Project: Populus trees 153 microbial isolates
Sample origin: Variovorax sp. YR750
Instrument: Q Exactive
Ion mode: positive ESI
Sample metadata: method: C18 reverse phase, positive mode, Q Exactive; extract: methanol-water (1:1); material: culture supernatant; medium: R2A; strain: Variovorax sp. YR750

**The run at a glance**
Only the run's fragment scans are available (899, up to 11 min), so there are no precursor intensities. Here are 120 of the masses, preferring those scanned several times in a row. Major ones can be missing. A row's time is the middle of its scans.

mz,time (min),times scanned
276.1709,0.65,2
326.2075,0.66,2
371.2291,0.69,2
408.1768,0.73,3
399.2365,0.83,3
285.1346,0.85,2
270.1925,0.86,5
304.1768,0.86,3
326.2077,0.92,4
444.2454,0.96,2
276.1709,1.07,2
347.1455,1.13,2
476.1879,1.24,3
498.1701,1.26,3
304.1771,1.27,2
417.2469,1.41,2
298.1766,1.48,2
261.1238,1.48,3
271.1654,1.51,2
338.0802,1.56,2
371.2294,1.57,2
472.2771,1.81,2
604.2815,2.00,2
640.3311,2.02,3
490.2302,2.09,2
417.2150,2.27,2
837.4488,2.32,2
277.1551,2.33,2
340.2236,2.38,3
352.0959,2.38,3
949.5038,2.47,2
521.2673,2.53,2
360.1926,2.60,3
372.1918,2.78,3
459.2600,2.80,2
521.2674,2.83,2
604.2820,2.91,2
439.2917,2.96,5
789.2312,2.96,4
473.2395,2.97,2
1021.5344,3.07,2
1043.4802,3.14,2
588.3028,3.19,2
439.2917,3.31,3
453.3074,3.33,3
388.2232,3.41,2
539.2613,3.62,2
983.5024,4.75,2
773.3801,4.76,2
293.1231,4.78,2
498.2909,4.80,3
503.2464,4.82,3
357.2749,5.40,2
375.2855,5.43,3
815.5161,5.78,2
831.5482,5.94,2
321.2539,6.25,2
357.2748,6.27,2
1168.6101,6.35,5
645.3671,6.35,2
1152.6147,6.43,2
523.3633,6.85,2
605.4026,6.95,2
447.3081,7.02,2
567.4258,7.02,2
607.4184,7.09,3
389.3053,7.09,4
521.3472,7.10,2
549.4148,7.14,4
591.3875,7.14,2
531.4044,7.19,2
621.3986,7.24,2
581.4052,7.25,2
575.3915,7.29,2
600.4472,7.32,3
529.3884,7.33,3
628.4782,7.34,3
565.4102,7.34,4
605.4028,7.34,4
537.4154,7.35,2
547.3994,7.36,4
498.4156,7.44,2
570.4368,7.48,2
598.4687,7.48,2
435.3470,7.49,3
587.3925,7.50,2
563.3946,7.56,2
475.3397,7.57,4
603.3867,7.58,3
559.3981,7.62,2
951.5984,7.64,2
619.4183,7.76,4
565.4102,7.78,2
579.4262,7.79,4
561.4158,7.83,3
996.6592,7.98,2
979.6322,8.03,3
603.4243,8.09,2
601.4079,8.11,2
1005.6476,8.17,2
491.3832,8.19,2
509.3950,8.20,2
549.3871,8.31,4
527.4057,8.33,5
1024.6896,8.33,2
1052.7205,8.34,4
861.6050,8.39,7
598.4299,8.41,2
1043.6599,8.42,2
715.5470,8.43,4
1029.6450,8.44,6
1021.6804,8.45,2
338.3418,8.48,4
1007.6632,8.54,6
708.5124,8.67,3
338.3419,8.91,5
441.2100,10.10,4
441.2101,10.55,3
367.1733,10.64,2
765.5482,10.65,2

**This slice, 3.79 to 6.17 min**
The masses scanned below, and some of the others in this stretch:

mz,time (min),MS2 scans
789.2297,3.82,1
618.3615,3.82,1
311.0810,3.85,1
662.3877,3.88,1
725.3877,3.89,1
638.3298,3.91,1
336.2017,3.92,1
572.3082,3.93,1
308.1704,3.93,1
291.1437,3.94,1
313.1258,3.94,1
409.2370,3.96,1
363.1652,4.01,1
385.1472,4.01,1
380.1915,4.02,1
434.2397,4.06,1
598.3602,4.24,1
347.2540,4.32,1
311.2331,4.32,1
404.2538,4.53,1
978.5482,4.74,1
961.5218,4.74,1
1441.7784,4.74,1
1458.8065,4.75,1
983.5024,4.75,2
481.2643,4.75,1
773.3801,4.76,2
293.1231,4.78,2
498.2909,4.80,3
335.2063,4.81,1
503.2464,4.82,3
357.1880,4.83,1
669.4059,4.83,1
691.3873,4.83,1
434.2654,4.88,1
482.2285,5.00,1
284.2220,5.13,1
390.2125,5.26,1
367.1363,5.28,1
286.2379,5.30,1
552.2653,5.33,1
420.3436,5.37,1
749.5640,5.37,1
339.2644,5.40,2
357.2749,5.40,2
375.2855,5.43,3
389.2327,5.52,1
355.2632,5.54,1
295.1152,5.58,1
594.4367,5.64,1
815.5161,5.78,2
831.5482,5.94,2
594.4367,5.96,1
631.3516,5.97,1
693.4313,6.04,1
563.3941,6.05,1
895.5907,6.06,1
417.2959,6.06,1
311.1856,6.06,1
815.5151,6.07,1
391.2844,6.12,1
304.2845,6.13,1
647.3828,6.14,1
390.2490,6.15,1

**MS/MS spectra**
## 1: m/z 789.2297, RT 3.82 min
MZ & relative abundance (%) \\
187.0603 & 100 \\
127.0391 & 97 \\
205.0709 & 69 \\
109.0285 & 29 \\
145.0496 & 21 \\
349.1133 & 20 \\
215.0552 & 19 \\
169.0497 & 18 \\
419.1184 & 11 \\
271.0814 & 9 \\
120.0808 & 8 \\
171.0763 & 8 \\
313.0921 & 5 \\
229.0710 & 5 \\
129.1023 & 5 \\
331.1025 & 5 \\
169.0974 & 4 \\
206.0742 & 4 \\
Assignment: Fragments with one fitting formula: 171.0763 C7H11N2O3+, 169.0497 C8H9O4+, 145.0496 C6H9O4+, 127.0391 C6H7O3+, 120.0808 C8H10N+, 109.0285 C6H5O2+.

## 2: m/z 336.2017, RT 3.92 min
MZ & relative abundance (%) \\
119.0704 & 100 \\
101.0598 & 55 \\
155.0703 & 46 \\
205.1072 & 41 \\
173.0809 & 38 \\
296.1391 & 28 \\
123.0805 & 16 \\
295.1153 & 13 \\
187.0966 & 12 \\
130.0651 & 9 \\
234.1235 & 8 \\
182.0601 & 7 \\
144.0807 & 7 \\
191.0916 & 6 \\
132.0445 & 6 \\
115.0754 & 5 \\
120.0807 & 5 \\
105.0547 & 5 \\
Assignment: Ion C15H30NO7+, likely [M+NH4]+ of C15H26O7; structure open. (p = 0.88).
Peak formulas, by exact mass: m/z 101.0598 C5H9O2+; m/z 105.0547 C4H9O3+; m/z 115.0754 C6H11O2+; m/z 119.0704 C5H11O3+; m/z 123.0805 C8H11O+; m/z 155.0703 C8H11O3+; m/z 173.0809 C8H13O4+; m/z 187.0966 C9H15O4+; m/z 191.0916 C8H15O5+; m/z 205.1072 C9H17O5+

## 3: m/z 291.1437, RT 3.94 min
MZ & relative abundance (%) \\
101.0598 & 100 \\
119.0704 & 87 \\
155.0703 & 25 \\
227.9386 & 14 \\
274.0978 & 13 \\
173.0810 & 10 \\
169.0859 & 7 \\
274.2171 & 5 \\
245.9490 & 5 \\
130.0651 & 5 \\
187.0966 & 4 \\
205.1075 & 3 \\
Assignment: Ion C13H23O7+, likely [M+H]+ of C13H22O7; structure open. (p = 0.98).
Possible structures for C13H22O7 [M+H]+ (probability): COC(=O)CC(C)OC(=O)CC(C)OC(=O)CC(C)O: 31%; none of these: 69%
Peak formulas, by exact mass: m/z 101.0598 C5H9O2+; m/z 119.0704 C5H11O3+; m/z 155.0703 C8H11O3+; m/z 169.0859 C9H13O3+; m/z 173.0810 C8H13O4+; m/z 187.0966 C9H15O4+

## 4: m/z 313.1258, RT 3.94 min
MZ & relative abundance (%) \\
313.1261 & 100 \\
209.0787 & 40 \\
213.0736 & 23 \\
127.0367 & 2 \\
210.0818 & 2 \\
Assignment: Comes out with scan 3, and together they fit one molecule, C13H22O7, as [M+H]+ there and [M+Na]+ here. [M+Na]+ of C13H22O7; best candidate, uncertain: COC(=O)CC(C)OC(=O)CC(C)OC(=O)CC(C)O. (p = 0.61).
Possible structures for C13H22O7 [M+Na]+ (probability): COC(=O)CC(C)OC(=O)CC(C)OC(=O)CC(C)O: 61%; none of these: 39%
Peak formulas, by exact mass: m/z 127.0367 C4H8NaO3+; m/z 209.0787 C9H14NaO4+; m/z 213.0736 C8H14NaO5+; m/z 313.1261 C13H22NaO7+ (precursor)

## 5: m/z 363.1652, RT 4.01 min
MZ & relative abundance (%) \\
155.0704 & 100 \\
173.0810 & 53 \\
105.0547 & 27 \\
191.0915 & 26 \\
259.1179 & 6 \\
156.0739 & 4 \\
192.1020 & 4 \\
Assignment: Ion formula C16H27O9+; adduct and structure open. (p = 0.98).
Peak formulas, by exact mass: m/z 105.0547 C4H9O3+; m/z 155.0704 C8H11O3+; m/z 173.0810 C8H13O4+; m/z 191.0915 C8H15O5+; m/z 259.1179 C12H19O6+

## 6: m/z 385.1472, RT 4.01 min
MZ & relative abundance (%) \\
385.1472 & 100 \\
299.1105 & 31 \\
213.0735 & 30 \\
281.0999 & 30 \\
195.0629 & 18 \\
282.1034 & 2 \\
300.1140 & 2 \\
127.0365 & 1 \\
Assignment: [M+Na]+ of C16H26O9, probably CC(O)CC(=O)OC(C)CC(=O)OC(C)CC(=O)OC(C)CC(=O)O. (p = 0.78). Class: Carboxylic acids and derivatives.
Possible structures for C16H26O9 [M+Na]+ (probability): CC(O)CC(=O)OC(C)CC(=O)OC(C)CC(=O)OC(C)CC(=O)O: 78%; none of these: 22%
Peak formulas, by exact mass: m/z 195.0629 C8H12NaO4+; m/z 213.0735 C8H14NaO5+; m/z 281.0999 C12H18NaO6+; m/z 299.1105 C12H20NaO7+ (C4H6O2 lost); m/z 385.1472 C16H26NaO9+ (precursor)

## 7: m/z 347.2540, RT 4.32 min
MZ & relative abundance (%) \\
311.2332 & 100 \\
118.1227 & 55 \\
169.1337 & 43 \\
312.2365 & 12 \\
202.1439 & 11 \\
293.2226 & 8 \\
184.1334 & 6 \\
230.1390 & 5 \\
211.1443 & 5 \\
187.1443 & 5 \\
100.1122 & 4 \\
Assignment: Ion C17H35N2O5+, likely [M+H]+ of C17H34N2O5; structure open. (p = 0.99).
Peak formulas, by exact mass: m/z 100.1122 C6H14N+; m/z 118.1227 C6H16NO+; m/z 169.1337 C9H17N2O+; m/z 184.1334 C10H18NO2+; m/z 187.1443 C9H19N2O2+; m/z 202.1439 C10H20NO3+; m/z 230.1390 C11H20NO4+; m/z 293.2226 C17H29N2O2+ (3 H2O lost); m/z 311.2332 C17H31N2O3+ (2 H2O lost)

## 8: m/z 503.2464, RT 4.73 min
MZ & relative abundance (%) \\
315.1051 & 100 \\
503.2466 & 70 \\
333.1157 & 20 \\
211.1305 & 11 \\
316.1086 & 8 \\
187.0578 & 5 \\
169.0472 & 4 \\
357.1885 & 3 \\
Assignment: Ion C22H40NaO11+, likely [M+Na]+ of C22H40O11; structure open. (p = 1.00). Class: Fatty Acyls.
Possible structures for C22H40O11 [M+Na]+ (probability): CCCCCCCC(CC(=O)O)OC1OC(C)C(O)C(OC2OC(C)C(O)C(O)C2O)C1O: 13%; CCCCCCCC(CC(=O)O)OC1OC(C)C(O)C(O)C1OC1OC(C)C(O)C(O)C1O: 12%; none of these: 75%
Peak formulas, by exact mass: m/z 169.0472 C6H10NaO4+; m/z 187.0578 C6H12NaO5+; m/z 211.1305 C10H20NaO3+; m/z 315.1051 C12H20NaO8+; m/z 333.1157 C12H22NaO9+; m/z 503.2466 C22H40NaO11+ (precursor)

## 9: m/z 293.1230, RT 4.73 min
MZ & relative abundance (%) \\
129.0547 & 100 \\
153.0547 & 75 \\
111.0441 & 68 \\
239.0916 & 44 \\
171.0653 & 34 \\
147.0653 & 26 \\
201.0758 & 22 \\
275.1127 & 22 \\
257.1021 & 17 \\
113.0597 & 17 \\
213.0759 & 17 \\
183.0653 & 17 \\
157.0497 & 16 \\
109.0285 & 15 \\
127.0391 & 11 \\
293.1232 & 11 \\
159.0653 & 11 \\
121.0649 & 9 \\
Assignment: Ion formula C12H21O8+; adduct and structure open. (p = 0.97).
Peak formulas, by exact mass: m/z 109.0285 C6H5O2+; m/z 111.0441 C6H7O2+; m/z 113.0597 C6H9O2+; m/z 121.0649 C8H9O+; m/z 127.0391 C6H7O3+; m/z 129.0547 C6H9O3+; m/z 147.0653 C6H11O4+; m/z 153.0547 C8H9O3+; m/z 157.0497 C7H9O4+; m/z 159.0653 C7H11O4+; m/z 171.0653 C8H11O4+; m/z 183.0653 C9H11O4+; m/z 201.0758 C9H13O5+ (C3H8O3 lost); m/z 213.0759 C10H13O5+; m/z 239.0916 C12H15O5+ (3 H2O lost); m/z 257.1021 C12H17O6+ (2 H2O lost); m/z 275.1127 C12H19O7+ (H2O lost); m/z 293.1232 C12H21O8+ (precursor)

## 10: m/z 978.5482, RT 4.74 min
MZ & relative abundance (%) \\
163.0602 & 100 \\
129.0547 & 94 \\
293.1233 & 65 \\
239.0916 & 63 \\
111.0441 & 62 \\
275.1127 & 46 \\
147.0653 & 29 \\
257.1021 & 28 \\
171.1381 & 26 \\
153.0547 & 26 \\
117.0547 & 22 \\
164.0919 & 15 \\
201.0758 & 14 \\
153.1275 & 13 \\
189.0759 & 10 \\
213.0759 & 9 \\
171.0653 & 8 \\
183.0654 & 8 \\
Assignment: Ion C44H84NO22+, likely [2M+NH4]+ of C22H40O11; structure open. Another ion of the same compound would help confirm this. (p = 0.90).
Peak formulas, by exact mass: m/z 111.0441 C6H7O2+; m/z 117.0547 C5H9O3+; m/z 129.0547 C6H9O3+; m/z 147.0653 C6H11O4+; m/z 153.0547 C8H9O3+; m/z 153.1275 C10H17O+; m/z 163.0602 C6H11O5+; m/z 164.0919 C6H14NO4+; m/z 171.0653 C8H11O4+; m/z 171.1381 C10H19O2+; m/z 183.0654 C9H11O4+; m/z 189.0759 C8H13O5+; m/z 201.0758 C9H13O5+; m/z 213.0759 C10H13O5+; m/z 239.0916 C12H15O5+; m/z 257.1021 C12H17O6+; m/z 275.1127 C12H19O7+; m/z 293.1233 C12H21O8+

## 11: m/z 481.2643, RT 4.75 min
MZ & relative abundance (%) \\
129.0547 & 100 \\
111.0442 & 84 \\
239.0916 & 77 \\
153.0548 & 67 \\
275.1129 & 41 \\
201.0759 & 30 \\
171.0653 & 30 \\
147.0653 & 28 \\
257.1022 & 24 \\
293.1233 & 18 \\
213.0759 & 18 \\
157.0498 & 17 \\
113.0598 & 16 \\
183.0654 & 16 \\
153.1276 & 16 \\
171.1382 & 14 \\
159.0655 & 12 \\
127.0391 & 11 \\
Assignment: Comes out with scan 8, and together they fit one molecule, C22H40O11, as [M+Na]+ there and [M+H]+ here. That would make the ion C22H41O11+.
Possible structures for C22H40O11 [M+H]+ (probability): CCCCCCCC(CC(=O)O)OC1OC(C)C(O)C(O)C1OC1OC(C)C(O)C(O)C1O: 16%; none of these: 84%
Peak formulas, by exact mass: m/z 111.0442 C6H7O2+; m/z 113.0598 C6H9O2+; m/z 127.0391 C6H7O3+; m/z 129.0547 C6H9O3+; m/z 147.0653 C6H11O4+; m/z 153.0548 C8H9O3+; m/z 153.1276 C10H17O+; m/z 157.0498 C7H9O4+; m/z 159.0655 C7H11O4+; m/z 171.0653 C8H11O4+; m/z 171.1382 C10H19O2+; m/z 183.0654 C9H11O4+; m/z 201.0759 C9H13O5+; m/z 213.0759 C10H13O5+; m/z 239.0916 C12H15O5+; m/z 257.1022 C12H17O6+; m/z 275.1129 C12H19O7+; m/z 293.1233 C12H21O8+

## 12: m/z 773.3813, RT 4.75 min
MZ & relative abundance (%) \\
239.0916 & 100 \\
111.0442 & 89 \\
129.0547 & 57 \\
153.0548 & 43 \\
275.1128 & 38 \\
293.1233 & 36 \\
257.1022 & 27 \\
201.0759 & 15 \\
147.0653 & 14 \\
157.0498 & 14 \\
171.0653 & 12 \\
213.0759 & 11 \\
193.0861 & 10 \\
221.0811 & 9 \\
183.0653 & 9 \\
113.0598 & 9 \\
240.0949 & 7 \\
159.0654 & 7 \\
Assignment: Ion formula C34H61O19+; adduct and structure open. (p = 0.99).
Peak formulas, by exact mass: m/z 111.0442 C6H7O2+; m/z 113.0598 C6H9O2+; m/z 129.0547 C6H9O3+; m/z 147.0653 C6H11O4+; m/z 153.0548 C8H9O3+; m/z 157.0498 C7H9O4+; m/z 159.0654 C7H11O4+; m/z 171.0653 C8H11O4+; m/z 183.0653 C9H11O4+; m/z 193.0861 C11H13O3+; m/z 201.0759 C9H13O5+; m/z 213.0759 C10H13O5+; m/z 221.0811 C12H13O4+; m/z 239.0916 C12H15O5+; m/z 257.1022 C12H17O6+; m/z 275.1128 C12H19O7+; m/z 293.1233 C12H21O8+

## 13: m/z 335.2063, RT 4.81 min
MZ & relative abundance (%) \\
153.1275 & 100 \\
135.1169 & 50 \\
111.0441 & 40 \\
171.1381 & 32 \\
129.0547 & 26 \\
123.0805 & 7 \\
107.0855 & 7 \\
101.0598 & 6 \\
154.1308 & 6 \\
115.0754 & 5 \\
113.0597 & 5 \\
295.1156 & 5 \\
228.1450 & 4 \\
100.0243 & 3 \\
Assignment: Ion C16H31O7+, likely [M+H]+ of C16H30O7; structure open. (p = 0.98).
Peak formulas, by exact mass: m/z 101.0598 C5H9O2+; m/z 107.0855 C8H11+; m/z 111.0441 C6H7O2+; m/z 113.0597 C6H9O2+; m/z 115.0754 C6H11O2+; m/z 123.0805 C8H11O+; m/z 129.0547 C6H9O3+; m/z 135.1169 C10H15+; m/z 153.1275 C10H17O+; m/z 171.1381 C10H19O2+

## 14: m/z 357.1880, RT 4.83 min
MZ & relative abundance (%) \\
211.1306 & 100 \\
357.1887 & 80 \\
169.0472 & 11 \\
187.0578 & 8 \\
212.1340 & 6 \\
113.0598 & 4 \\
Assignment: Comes out with scan 13, and together they fit one molecule, C16H30O7, as [M+H]+ there and [M+Na]+ here. So this ion is probably C16H30NaO7+.
Peak formulas, by exact mass: m/z 113.0598 C6H9O2+; m/z 169.0472 C6H10NaO4+; m/z 187.0578 C6H12NaO5+; m/z 211.1306 C10H20NaO3+; m/z 357.1887 C16H30NaO7+ (precursor)

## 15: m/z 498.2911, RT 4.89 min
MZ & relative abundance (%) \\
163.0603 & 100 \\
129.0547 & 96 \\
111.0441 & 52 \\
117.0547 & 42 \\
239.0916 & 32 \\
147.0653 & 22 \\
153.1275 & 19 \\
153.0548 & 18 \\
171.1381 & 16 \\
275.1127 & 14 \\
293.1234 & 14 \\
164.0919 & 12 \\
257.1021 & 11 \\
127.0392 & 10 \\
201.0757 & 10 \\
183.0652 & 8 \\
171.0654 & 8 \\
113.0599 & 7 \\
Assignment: Comes out with scan 8, and together they fit one molecule, C22H40O11, as [M+Na]+ there and [M+NH4]+ here. [M+NH4]+ of C22H40O11; a weak lead is CCCCCCCC(CC(=O)O)OC1OC(C)C(O)C(O)C1OC1OC(C)C(O)C(O)C1O or something close to it. (p = 0.51).
Possible structures for C22H40O11 [M+NH4]+ (probability): CCCCCCCC(CC(=O)O)OC1OC(C)C(O)C(O)C1OC1OC(C)C(O)C(O)C1O: 27%; none of these: 73%
Peak formulas, by exact mass: m/z 111.0441 C6H7O2+; m/z 113.0599 C6H9O2+; m/z 117.0547 C5H9O3+; m/z 127.0392 C6H7O3+; m/z 129.0547 C6H9O3+; m/z 147.0653 C6H11O4+; m/z 153.0548 C8H9O3+; m/z 153.1275 C10H17O+; m/z 163.0603 C6H11O5+; m/z 164.0919 C6H14NO4+; m/z 171.0654 C8H11O4+; m/z 171.1381 C10H19O2+; m/z 183.0652 C9H11O4+; m/z 201.0757 C9H13O5+; m/z 239.0916 C12H15O5+; m/z 257.1021 C12H17O6+; m/z 293.1234 C12H21O8+

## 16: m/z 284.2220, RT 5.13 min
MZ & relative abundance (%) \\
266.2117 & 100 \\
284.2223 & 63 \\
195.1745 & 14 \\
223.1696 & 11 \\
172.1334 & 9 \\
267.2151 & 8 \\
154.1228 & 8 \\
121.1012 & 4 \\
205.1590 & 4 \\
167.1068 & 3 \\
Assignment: Ion C16H30NO3+, likely [M+H]+ of C16H29NO3; structure open. (p = 0.85).
Peak formulas, by exact mass: m/z 121.1012 C9H13+; m/z 154.1228 C9H16NO+; m/z 172.1334 C9H18NO2+; m/z 195.1745 C13H23O+ (C3H7NO2 lost); m/z 223.1696 C14H23O2+ (C2H7NO lost); m/z 266.2117 C16H28NO2+ (H2O lost); m/z 284.2223 C16H30NO3+ (precursor)

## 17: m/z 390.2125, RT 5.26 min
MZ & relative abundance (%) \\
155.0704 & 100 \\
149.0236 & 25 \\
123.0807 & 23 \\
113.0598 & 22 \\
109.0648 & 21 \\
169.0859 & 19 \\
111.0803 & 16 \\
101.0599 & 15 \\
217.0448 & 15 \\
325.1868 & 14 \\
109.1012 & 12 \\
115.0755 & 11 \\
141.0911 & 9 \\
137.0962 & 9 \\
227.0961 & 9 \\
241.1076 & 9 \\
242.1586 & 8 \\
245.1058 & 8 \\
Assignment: Ion C18H32NO8+, likely [M+NH4]+ of C18H28O8; structure open. (p = 0.83).
Peak formulas, by exact mass: m/z 101.0599 C5H9O2+; m/z 109.0648 C7H9O+; m/z 109.1012 C8H13+; m/z 111.0803 C7H11O+; m/z 113.0598 C6H9O2+; m/z 115.0755 C6H11O2+; m/z 123.0807 C8H11O+; m/z 137.0962 C9H13O+; m/z 141.0911 C8H13O2+; m/z 149.0236 C8H5O3+; m/z 155.0704 C8H11O3+; m/z 169.0859 C9H13O3+; m/z 241.1076 C12H17O5+; m/z 325.1868 C14H29O8+ (C4H3N lost)

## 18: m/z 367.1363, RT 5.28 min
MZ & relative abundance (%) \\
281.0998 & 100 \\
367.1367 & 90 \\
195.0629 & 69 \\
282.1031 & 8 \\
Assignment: Ion formula C16H24NaO8+; adduct and structure open. (p = 0.97).
Peak formulas, by exact mass: m/z 195.0629 C8H12NaO4+; m/z 281.0998 C12H18NaO6+ (C4H6O2 lost); m/z 367.1367 C16H24NaO8+ (precursor)

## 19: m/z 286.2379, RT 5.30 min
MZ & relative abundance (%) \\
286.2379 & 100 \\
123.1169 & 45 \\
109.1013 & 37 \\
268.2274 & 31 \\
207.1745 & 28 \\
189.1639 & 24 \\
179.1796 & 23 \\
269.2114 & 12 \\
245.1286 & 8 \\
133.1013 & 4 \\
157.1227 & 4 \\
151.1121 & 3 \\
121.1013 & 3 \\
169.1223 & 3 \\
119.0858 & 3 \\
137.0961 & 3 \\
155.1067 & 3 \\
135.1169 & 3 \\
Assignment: Ion formula C16H32NO3+; adduct and structure open. (p = 1.00).
Peak formulas, by exact mass: m/z 109.1013 C8H13+; m/z 119.0858 C9H11+; m/z 121.1013 C9H13+; m/z 123.1169 C9H15+; m/z 133.1013 C10H13+; m/z 135.1169 C10H15+; m/z 137.0961 C9H13O+; m/z 151.1121 C10H15O+; m/z 155.1067 C9H15O2+; m/z 157.1227 C9H17O2+; m/z 169.1223 C10H17O2+; m/z 179.1796 C13H23+; m/z 189.1639 C14H21+; m/z 207.1745 C14H23O+; m/z 268.2274 C16H30NO2+ (H2O lost); m/z 269.2114 C16H29O3+ (NH3 lost); m/z 286.2379 C16H32NO3+ (precursor)

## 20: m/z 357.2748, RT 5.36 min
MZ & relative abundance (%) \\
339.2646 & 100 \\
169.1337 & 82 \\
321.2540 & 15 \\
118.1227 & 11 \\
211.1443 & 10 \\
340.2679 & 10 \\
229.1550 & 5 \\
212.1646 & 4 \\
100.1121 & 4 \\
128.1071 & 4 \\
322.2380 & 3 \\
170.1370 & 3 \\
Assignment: Ion C19H37N2O4+, likely [M+H]+ of C19H36N2O4; structure open. (p = 0.88). Class: Carboxylic acids and derivatives.
Peak formulas, by exact mass: m/z 118.1227 C6H16NO+; m/z 169.1337 C9H17N2O+; m/z 211.1443 C11H19N2O2+; m/z 229.1550 C11H21N2O3+; m/z 321.2540 C19H33N2O2+ (2 H2O lost); m/z 339.2646 C19H35N2O3+ (H2O lost)

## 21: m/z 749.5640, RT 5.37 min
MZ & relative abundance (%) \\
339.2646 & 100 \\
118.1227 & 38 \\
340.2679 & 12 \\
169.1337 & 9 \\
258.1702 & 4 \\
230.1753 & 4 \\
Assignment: Ion formula C38H77N4O10+; adduct and structure open. (p = 0.95).
Peak formulas, by exact mass: m/z 118.1227 C6H16NO+; m/z 169.1337 C9H17N2O+; m/z 230.1753 C12H24NO3+; m/z 258.1702 C13H24NO4+; m/z 339.2646 C19H35N2O3+

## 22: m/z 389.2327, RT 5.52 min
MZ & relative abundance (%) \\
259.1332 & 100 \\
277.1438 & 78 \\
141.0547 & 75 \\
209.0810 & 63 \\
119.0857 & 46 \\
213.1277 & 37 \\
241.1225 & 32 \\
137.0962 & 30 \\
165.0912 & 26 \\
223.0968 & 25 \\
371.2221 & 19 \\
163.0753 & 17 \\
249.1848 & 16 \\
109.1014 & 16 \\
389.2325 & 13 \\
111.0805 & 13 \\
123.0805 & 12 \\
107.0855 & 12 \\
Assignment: Ion formula C23H33O5+; adduct and structure open. (p = 0.96).
Peak formulas, by exact mass: m/z 107.0855 C8H11+; m/z 109.1014 C8H13+; m/z 111.0805 C7H11O+; m/z 119.0857 C9H11+; m/z 123.0805 C8H11O+; m/z 137.0962 C9H13O+; m/z 141.0547 C7H9O3+; m/z 163.0753 C10H11O2+; m/z 165.0912 C10H13O2+; m/z 209.0810 C11H13O4+; m/z 213.1277 C15H17O+; m/z 223.0968 C12H15O4+; m/z 241.1225 C16H17O2+; m/z 249.1848 C16H25O2+; m/z 259.1332 C16H19O3+; m/z 277.1438 C16H21O4+; m/z 371.2221 C23H31O4+ (H2O lost); m/z 389.2325 C23H33O5+ (precursor)

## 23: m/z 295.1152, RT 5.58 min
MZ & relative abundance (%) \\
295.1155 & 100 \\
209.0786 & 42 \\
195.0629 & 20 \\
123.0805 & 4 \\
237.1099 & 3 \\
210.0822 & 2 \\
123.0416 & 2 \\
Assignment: Ion C13H20NaO6+, likely [M+Na]+ of C13H20O6; structure open. (p = 0.95).
Possible structures for C13H20O6 [M+Na]+ (probability): CCC1CC(=O)OC(C)CC(=O)OC(C)CC(=O)O1: 17%; CC1CCC(=O)OC(C)CC(=O)OC(C)CC(=O)O1 (in silico): 11%; none of these: 72%
Peak formulas, by exact mass: m/z 123.0416 C5H8NaO2+; m/z 123.0805 C8H11O+; m/z 195.0629 C8H12NaO4+; m/z 209.0786 C9H14NaO4+ (C4H6O2 lost); m/z 237.1099 C11H18NaO4+ (C2H2O2 lost); m/z 295.1155 C13H20NaO6+ (precursor)

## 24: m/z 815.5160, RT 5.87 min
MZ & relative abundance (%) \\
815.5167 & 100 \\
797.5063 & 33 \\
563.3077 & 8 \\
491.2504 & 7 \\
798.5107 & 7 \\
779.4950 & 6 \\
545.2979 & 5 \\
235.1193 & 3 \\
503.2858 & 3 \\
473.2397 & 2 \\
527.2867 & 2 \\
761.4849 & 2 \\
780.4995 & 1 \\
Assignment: Precursor loses H2O to 797.5063, 2 H2O to 779.4950.

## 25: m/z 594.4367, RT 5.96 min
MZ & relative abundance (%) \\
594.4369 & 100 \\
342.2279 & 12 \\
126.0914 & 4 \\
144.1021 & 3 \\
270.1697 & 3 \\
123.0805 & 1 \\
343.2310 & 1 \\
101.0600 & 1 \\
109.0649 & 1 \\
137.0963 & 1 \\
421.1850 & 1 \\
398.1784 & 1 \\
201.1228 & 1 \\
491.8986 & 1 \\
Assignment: Tentative formulas, best first: C34H60NO7+, score 0.87. Assuming C34H60NO7+: peaks explained: 342.2279 C18H32NO5+, 270.1697 C14H24NO4+, 144.1021 C7H14NO2+, 137.0963 C9H13O+, 126.0914 C7H12NO+, 123.0805 C8H11O+, 109.0649 C7H9O+, 101.0600 C5H9O2+.

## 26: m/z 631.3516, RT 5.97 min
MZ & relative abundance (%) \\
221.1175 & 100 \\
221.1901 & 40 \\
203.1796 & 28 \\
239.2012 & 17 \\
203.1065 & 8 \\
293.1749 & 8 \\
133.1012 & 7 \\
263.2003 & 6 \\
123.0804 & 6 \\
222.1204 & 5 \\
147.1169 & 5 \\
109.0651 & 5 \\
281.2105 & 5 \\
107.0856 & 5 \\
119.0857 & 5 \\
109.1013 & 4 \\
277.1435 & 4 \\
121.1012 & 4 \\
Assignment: Tentative formulas, best first: C28H55O15+, score 0.19; C32H55O10S+, score 0.17. Fragments with one fitting formula: 147.1169 C11H15+, 133.1012 C10H13+, 123.0804 C8H11O+.

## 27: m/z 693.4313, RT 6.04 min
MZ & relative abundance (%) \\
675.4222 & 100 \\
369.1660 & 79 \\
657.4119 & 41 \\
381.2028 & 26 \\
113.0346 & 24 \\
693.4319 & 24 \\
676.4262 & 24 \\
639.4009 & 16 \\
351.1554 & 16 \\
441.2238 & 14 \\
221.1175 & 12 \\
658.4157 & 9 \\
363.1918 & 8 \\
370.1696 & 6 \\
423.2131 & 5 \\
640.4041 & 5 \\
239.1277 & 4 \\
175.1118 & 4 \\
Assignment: Best ion formula, uncertain: C37H61N2O10+. (p = 0.59).
Peak formulas, by exact mass: m/z 113.0346 C4H5N2O2+; m/z 221.1175 C13H17O3+; m/z 351.1554 C17H23N2O6+; m/z 363.1918 C19H27N2O5+; m/z 369.1660 C17H25N2O7+; m/z 381.2028 C19H29N2O6+; m/z 423.2131 C21H31N2O7+; m/z 441.2238 C21H33N2O8+; m/z 639.4009 C37H55N2O7+ (3 H2O lost); m/z 657.4119 C37H57N2O8+ (2 H2O lost); m/z 675.4222 C37H59N2O9+ (H2O lost); m/z 693.4319 C37H61N2O10+ (precursor)

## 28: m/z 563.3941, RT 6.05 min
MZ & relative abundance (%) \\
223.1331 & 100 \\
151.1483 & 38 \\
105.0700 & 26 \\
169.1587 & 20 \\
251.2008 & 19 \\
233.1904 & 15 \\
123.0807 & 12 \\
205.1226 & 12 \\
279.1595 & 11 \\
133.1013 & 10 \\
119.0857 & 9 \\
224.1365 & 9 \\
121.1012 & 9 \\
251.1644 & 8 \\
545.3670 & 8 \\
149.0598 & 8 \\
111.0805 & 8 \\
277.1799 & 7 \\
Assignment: Best ion formula, uncertain: C33H55O7+. (p = 0.62).
Peak formulas, by exact mass: m/z 105.0700 C8H9+; m/z 111.0805 C7H11O+; m/z 119.0857 C9H11+; m/z 121.1012 C9H13+; m/z 123.0807 C8H11O+; m/z 133.1013 C10H13+; m/z 149.0598 C9H9O2+; m/z 151.1483 C11H19+; m/z 169.1587 C11H21O+; m/z 205.1226 C13H17O2+; m/z 223.1331 C13H19O3+; m/z 233.1904 C16H25O+; m/z 251.1644 C15H23O3+; m/z 251.2008 C16H27O2+; m/z 277.1799 C17H25O3+; m/z 279.1595 C16H23O4+

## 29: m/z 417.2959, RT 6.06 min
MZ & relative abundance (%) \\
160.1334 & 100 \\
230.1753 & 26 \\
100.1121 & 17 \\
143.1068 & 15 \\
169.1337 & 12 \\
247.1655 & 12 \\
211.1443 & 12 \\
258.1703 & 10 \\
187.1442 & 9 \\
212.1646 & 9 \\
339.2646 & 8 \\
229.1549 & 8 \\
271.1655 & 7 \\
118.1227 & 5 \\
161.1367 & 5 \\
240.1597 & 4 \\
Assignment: Ion C21H41N2O6+, likely [M+H]+ of C21H40N2O6; structure open. (p = 0.99).
Possible structures for C21H40N2O6 [M+H]+ (probability): CCCCCCCC(O)CC(=O)NC(CO)C(=O)NC(COC(C)=O)CC(C)C (in silico): 10%; none of these: 90%
Peak formulas, by exact mass: m/z 100.1121 C6H14N+; m/z 118.1227 C6H16NO+; m/z 143.1068 C8H15O2+; m/z 160.1334 C8H18NO2+; m/z 169.1337 C9H17N2O+; m/z 187.1442 C9H19N2O2+; m/z 211.1443 C11H19N2O2+; m/z 212.1646 C12H22NO2+; m/z 229.1549 C11H21N2O3+; m/z 230.1753 C12H24NO3+; m/z 247.1655 C11H23N2O4+; m/z 258.1703 C13H24NO4+; m/z 271.1655 C13H23N2O4+; m/z 339.2646 C19H35N2O3+ (C2H6O3 lost)

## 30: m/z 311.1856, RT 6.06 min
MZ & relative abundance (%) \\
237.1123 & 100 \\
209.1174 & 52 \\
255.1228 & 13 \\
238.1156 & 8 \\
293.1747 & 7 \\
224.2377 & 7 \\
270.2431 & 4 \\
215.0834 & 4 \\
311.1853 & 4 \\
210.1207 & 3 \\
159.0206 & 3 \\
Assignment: Ion C17H27O5+, likely [M+H]+ of C17H26O5; structure open. (p = 0.81).
Peak formulas, by exact mass: m/z 209.1174 C12H17O3+; m/z 237.1123 C13H17O4+ (C4H10O lost); m/z 255.1228 C13H19O5+ (C4H8 lost); m/z 293.1747 C17H25O4+ (H2O lost); m/z 311.1853 C17H27O5+ (precursor)

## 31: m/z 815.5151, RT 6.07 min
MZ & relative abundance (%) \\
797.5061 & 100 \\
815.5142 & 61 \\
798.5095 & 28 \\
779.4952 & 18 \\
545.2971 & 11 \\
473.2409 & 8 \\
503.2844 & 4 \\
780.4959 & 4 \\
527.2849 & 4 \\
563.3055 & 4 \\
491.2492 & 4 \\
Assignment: Precursor loses H2O to 797.5061, 2 H2O to 779.4952.

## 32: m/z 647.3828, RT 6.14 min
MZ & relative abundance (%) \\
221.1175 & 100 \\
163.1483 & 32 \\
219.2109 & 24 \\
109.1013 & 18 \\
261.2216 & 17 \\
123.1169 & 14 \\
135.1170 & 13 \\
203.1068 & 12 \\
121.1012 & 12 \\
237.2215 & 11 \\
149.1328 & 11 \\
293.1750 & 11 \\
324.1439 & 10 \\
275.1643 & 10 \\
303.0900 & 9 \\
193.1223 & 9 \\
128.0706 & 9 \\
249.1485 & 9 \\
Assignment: Fragments with one fitting formula: 163.1483 C12H19+, 149.1328 C11H17+, 135.1170 C10H15+, 128.0706 C6H10NO2+, 123.1169 C9H15+, 121.1012 C9H13+, 109.1013 C8H13+.

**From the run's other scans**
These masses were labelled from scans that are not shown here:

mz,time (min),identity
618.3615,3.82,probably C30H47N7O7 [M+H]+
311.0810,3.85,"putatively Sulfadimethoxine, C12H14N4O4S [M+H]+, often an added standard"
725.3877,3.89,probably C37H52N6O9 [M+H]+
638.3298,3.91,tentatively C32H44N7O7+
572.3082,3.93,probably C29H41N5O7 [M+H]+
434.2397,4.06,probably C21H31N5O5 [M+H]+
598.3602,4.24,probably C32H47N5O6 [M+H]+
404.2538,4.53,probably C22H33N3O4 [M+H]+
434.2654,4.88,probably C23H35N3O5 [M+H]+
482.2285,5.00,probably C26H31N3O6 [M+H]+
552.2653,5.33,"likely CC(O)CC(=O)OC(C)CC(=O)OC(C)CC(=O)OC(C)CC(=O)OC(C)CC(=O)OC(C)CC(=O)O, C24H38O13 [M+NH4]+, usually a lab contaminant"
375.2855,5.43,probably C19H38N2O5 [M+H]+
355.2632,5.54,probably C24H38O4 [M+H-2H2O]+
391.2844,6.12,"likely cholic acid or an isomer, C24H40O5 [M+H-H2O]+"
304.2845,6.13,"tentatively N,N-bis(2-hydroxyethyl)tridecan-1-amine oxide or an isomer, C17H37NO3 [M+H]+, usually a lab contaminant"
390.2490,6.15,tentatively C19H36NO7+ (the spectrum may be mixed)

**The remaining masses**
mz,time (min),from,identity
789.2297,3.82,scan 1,unknown
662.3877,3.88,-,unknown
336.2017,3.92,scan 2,probably C15H26O7 [M+NH4]+
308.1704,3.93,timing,probably [M+NH4]+ of the molecule that gives 313.1258 (tentatively COC(=O)CC(C)OC(=O)CC(C)OC(=O)CC(C)O)
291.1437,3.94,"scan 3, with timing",probably [M+H]+ of the molecule that gives 313.1258 (tentatively COC(=O)CC(C)OC(=O)CC(C)OC(=O)CC(C)O)
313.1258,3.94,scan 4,"tentatively COC(=O)CC(C)OC(=O)CC(C)OC(=O)CC(C)O, C13H22O7 [M+Na]+"
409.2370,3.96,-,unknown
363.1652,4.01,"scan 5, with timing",probably [M+H]+ of the molecule that gives 385.1472 (C16H26O9)
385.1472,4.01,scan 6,"likely CC(O)CC(=O)OC(C)CC(=O)OC(C)CC(=O)OC(C)CC(=O)O, C16H26O9 [M+Na]+"
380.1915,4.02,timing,probably [M+NH4]+ of the molecule that gives 385.1472 (C16H26O9)
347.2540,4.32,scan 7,probably C17H34N2O5 [M+H]+
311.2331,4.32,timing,probably [M+H-2H2O]+ of the molecule that gives 347.2540 (C17H34N2O5)
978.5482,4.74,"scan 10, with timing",probably [2M+NH4]+ of the molecule that gives 498.2909 (C22H40O11)
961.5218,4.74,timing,probably [2M+H]+ of the molecule that gives 498.2909 (C22H40O11)
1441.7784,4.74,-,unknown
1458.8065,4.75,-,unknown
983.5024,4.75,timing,probably [2M+Na]+ of the molecule that gives 498.2909 (C22H40O11)
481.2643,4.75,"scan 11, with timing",probably [M+H]+ of the molecule that gives 498.2909 (C22H40O11)
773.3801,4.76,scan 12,C34H61O19+
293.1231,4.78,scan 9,C12H21O8+
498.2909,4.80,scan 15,"tentatively CCCCCCCC(CC(=O)O)OC1OC(C)C(O)C(O)C1OC1OC(C)C(O)C(O)C1O or an isomer, C22H40O11 [M+NH4]+"
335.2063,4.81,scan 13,probably C16H30O7 [M+H]+
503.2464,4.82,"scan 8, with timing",probably [M+Na]+ of the molecule that gives 498.2909 (C22H40O11)
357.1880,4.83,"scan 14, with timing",probably [M+Na]+ of the molecule that gives 335.2063 (C16H30O7)
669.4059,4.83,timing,probably [2M+H]+ of the molecule that gives 335.2063 (C16H30O7)
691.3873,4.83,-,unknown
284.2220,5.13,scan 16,probably C16H29NO3 [M+H]+
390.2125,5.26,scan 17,probably C18H28O8 [M+NH4]+
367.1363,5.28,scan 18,C16H24NaO8+
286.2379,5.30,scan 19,C16H32NO3+
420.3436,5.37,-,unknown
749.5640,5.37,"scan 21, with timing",probably [2M+H]+ of the molecule that gives 375.2855 (C19H38N2O5)
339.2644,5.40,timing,probably [M+H-2H2O]+ of the molecule that gives 375.2855 (C19H38N2O5)
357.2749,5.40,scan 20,probably C19H36N2O4 [M+H]+
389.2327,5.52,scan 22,C23H33O5+
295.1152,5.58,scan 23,probably C13H20O6 [M+Na]+
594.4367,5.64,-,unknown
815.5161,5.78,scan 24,unknown
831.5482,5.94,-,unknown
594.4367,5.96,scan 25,unknown
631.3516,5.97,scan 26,unknown
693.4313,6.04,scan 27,tentatively C37H61N2O10+
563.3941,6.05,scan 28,tentatively C33H55O7+
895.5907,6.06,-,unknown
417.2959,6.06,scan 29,probably C21H40N2O6 [M+H]+
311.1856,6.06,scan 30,probably C17H26O5 [M+H]+
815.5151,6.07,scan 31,unknown
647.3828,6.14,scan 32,unknown

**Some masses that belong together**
- At 3.94 min, 3 masses probably come from one molecule, tentatively COC(=O)CC(C)OC(=O)CC(C)OC(=O)CC(C)O (C13H22O7): 313.1258 [M+Na]+, 291.1437 [M+H]+ and 308.1704 [M+NH4]+.
- At 4.01 min, 3 masses probably come from one molecule, likely CC(O)CC(=O)OC(C)CC(=O)OC(C)CC(=O)OC(C)CC(=O)O (C16H26O9): 385.1472 [M+Na]+, 363.1652 [M+H]+ and 380.1915 [M+NH4]+.
- At 4.32 min, 2 masses probably come from one molecule, C17H34N2O5: 347.2540 [M+H]+ and 311.2331 [M+H-2H2O]+.
- At 4.80 min, 6 masses probably come from one molecule, tentatively CCCCCCCC(CC(=O)O)OC1OC(C)C(O)C(O)C1OC1OC(C)C(O)C(O)C1O or an isomer (C22H40O11): 498.2909 [M+NH4]+, 481.2643 [M+H]+, 503.2464 [M+Na]+, 961.5218 [2M+H]+, 983.5024 [2M+Na]+ and 978.5482 [2M+NH4]+.
- At 4.81 min, 3 masses probably come from one molecule, C16H30O7: 335.2063 [M+H]+, 357.1880 [M+Na]+ and 669.4059 [2M+H]+.
- At 5.43 min, 3 masses probably come from one molecule, C19H38N2O5: 375.2855 [M+H]+, 339.2644 [M+H-2H2O]+ and 749.5640 [2M+H]+.